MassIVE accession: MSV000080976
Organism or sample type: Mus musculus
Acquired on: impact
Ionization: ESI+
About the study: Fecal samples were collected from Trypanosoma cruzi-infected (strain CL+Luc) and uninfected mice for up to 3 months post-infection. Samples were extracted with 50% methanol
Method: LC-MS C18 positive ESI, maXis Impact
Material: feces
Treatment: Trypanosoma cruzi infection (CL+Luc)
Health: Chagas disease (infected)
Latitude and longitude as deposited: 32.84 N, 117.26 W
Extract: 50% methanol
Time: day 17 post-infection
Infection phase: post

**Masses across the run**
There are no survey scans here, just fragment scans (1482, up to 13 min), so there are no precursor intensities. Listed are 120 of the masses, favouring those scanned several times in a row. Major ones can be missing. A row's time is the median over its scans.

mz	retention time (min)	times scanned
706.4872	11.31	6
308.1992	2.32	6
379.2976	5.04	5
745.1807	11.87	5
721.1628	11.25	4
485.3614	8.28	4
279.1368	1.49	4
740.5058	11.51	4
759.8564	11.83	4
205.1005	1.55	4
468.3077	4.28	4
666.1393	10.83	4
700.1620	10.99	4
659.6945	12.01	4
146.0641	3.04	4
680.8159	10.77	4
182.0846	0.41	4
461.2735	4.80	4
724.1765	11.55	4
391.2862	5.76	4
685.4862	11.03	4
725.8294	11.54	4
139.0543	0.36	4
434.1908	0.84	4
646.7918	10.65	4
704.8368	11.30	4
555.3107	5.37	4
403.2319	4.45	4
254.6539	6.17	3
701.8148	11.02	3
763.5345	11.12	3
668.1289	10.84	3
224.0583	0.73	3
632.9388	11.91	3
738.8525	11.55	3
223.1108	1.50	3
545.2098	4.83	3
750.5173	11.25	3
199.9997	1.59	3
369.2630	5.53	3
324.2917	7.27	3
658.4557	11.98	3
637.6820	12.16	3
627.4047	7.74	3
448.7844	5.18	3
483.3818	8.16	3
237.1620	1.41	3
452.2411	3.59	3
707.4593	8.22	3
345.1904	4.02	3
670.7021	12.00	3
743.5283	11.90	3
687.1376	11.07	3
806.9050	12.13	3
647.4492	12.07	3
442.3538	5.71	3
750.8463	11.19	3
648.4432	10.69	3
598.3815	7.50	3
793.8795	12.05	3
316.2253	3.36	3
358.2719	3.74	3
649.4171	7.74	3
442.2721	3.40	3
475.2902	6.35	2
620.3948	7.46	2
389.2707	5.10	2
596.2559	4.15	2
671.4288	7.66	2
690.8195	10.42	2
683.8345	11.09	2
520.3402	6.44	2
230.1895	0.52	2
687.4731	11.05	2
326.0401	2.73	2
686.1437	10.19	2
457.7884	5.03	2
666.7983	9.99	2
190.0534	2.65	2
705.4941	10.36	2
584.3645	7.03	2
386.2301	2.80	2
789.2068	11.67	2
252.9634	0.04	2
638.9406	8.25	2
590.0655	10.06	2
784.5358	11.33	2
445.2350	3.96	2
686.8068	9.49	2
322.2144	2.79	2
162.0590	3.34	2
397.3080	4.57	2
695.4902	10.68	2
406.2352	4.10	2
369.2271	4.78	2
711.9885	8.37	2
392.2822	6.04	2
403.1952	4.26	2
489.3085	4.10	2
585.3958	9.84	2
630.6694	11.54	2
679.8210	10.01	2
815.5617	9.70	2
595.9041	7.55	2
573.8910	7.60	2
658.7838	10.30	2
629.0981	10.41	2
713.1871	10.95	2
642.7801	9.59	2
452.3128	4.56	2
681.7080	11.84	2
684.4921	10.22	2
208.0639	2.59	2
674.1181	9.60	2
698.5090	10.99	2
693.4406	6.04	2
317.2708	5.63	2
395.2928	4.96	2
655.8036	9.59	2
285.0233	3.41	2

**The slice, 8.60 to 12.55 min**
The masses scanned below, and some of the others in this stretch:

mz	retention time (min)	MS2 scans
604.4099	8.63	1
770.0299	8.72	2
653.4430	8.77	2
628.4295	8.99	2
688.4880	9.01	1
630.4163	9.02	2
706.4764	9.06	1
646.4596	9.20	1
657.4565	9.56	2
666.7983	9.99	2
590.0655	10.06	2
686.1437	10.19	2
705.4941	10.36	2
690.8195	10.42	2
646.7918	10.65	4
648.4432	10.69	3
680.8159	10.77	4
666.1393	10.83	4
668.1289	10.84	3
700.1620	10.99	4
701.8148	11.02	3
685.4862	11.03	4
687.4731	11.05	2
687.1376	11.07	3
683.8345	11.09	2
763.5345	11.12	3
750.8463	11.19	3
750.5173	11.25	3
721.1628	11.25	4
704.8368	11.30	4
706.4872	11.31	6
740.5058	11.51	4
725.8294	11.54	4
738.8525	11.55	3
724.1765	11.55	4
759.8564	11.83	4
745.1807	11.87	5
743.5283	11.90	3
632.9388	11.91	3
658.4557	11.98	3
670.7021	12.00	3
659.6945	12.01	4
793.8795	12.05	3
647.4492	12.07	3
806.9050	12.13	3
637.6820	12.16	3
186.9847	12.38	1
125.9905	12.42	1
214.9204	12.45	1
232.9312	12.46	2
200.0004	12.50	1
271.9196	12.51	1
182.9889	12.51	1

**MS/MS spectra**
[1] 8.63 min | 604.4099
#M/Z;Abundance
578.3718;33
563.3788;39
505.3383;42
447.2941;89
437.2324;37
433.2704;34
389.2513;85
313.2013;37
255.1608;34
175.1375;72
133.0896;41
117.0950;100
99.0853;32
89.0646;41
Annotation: Ion formula probably C28H62NO10S+. The call may need more than this one scan.

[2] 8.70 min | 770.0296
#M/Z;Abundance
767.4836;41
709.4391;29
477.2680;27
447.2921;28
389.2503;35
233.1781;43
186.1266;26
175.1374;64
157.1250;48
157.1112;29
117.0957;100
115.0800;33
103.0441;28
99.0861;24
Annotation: No confident match or formula.

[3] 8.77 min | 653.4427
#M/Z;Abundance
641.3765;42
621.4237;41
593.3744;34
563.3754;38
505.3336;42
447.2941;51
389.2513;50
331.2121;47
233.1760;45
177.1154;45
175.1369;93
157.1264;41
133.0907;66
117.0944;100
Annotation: Neutral losses: CH4O to 621.4237.

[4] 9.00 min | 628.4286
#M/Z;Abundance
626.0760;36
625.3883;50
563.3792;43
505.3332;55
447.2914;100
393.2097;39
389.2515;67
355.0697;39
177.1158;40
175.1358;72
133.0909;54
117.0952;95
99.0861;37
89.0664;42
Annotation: Reads as siloxane background ion. This scan alone may not settle the call.

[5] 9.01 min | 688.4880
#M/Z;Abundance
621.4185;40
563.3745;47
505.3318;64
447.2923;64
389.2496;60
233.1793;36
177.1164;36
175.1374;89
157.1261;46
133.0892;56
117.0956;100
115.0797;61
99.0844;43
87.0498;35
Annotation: Ion formula probably C33H70NO13+. The call may need more than this one scan.

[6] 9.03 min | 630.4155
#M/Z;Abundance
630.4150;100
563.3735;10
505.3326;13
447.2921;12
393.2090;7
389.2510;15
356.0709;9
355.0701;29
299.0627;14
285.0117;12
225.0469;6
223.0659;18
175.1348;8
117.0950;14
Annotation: Reads as siloxane background ion.

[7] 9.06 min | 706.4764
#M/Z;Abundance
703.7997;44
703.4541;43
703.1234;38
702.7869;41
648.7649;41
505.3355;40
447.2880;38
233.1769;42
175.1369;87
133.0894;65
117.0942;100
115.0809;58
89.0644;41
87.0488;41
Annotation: Ion formula probably C36H68NO12+. The call may need more than this one scan.

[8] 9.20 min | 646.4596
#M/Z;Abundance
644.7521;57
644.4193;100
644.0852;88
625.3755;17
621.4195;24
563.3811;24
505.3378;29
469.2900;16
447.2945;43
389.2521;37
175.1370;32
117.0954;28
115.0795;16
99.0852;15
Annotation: No confident match or formula.

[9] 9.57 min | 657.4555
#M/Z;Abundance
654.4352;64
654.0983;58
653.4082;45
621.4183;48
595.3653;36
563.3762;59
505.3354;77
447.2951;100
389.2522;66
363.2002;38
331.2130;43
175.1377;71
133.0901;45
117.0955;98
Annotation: Ion formula probably C34H66NaO10+. The call may need more than this one scan. Much of the strong signal is not assigned to this ion.

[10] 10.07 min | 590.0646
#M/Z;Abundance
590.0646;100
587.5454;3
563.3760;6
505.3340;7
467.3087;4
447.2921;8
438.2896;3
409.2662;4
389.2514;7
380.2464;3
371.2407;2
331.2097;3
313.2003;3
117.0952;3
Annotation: Reads as inorganic or metal-containing ion. This scan alone may not settle the call.

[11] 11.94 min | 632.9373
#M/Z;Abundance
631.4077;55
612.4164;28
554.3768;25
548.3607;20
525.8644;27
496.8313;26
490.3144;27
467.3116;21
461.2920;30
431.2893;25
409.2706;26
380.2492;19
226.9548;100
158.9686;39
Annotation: Reads as inorganic or metal-containing ion. This scan alone may not settle the call.

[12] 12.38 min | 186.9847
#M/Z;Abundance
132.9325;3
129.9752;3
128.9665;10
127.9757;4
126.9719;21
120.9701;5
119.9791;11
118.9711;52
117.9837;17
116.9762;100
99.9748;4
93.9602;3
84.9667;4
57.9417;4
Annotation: Reads as inorganic or metal-containing ion.

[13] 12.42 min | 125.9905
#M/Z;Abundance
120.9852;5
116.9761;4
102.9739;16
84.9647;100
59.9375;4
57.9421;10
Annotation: Reads as inorganic or metal-containing ion.

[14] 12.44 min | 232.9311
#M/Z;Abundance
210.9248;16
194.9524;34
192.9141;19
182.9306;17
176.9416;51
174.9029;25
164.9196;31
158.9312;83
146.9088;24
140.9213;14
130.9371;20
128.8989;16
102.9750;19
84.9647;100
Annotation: Reads as inorganic or metal-containing ion.

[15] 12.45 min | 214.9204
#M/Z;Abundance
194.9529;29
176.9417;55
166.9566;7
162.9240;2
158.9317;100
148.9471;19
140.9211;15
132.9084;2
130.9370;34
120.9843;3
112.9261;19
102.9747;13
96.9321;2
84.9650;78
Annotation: Reads as inorganic or metal-containing ion.

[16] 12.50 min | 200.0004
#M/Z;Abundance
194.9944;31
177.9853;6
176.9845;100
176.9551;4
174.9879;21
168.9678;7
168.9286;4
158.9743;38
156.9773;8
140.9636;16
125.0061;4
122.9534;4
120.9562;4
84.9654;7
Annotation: Reads as inorganic or metal-containing ion.

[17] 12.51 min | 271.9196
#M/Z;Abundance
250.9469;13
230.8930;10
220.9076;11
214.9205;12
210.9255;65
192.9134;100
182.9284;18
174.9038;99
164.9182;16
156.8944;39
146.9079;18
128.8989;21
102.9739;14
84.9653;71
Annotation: Reads as inorganic or metal-containing ion.

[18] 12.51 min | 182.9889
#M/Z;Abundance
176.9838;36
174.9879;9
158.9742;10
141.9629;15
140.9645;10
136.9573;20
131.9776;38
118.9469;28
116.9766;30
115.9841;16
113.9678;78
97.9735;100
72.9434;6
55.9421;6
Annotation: Reads as inorganic or metal-containing ion.

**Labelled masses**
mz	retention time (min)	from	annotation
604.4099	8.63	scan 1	tentatively C28H62NO10S+
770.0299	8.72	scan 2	not assigned
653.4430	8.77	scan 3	not assigned
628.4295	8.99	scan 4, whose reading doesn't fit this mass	not assigned
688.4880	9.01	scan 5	tentatively C33H70NO13+
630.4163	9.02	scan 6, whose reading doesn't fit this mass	not assigned
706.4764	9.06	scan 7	tentatively C36H68NO12+
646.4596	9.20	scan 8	not assigned
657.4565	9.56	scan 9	tentatively C34H66NaO10+ (the spectrum may be mixed), in a PEG-type series, so probably a contaminant
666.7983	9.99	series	probably a PEG-type polymer or detergent, one of a series with steps of C2H4O
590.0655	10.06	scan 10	probably an inorganic or metal-containing ion
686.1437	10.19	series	probably a PEG-type polymer or detergent, one of a series with steps of C2H4O
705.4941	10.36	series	probably a PEG-type polymer or detergent, one of a series with steps of C2H4O
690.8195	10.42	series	probably a PEG-type polymer or detergent, one of a series with steps of C2H4O
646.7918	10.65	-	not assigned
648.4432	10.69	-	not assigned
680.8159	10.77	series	probably a PEG-type polymer or detergent, one of a series with steps of C2H4O
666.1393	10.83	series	probably a PEG-type polymer or detergent, one of a series with steps of C2H4O
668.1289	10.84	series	probably a PEG-type polymer or detergent, one of a series with steps of C2H4O
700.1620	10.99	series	probably a PEG-type polymer or detergent, one of a series with steps of C2H4O
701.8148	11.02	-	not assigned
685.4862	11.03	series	probably a PEG-type polymer or detergent, one of a series with steps of C2H4O
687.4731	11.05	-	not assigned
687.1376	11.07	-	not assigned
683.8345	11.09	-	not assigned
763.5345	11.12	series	probably a PEG-type polymer or detergent, one of a series with steps of C2H4O
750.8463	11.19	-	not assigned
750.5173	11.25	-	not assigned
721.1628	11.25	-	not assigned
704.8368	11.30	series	probably a PEG-type polymer or detergent, one of a series with steps of C2H4O
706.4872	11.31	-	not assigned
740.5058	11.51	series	probably a PEG-type polymer or detergent, one of a series with steps of C2H4O
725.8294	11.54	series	probably a PEG-type polymer or detergent, one of a series with steps of C2H4O
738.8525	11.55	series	probably a PEG-type polymer or detergent, one of a series with steps of C2H4O
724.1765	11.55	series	probably a PEG-type polymer or detergent, one of a series with steps of C2H4O
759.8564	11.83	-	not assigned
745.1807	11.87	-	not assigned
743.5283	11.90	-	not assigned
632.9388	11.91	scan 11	probably an inorganic or metal-containing ion
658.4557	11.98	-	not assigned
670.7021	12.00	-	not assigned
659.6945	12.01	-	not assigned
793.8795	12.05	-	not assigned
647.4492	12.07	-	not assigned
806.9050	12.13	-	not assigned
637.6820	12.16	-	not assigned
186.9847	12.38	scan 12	probably an inorganic or metal-containing ion
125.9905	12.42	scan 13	probably an inorganic or metal-containing ion
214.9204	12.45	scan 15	probably an inorganic or metal-containing ion
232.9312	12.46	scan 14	probably an inorganic or metal-containing ion
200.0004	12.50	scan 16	probably an inorganic or metal-containing ion
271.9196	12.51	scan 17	probably an inorganic or metal-containing ion
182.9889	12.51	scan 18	probably an inorganic or metal-containing ion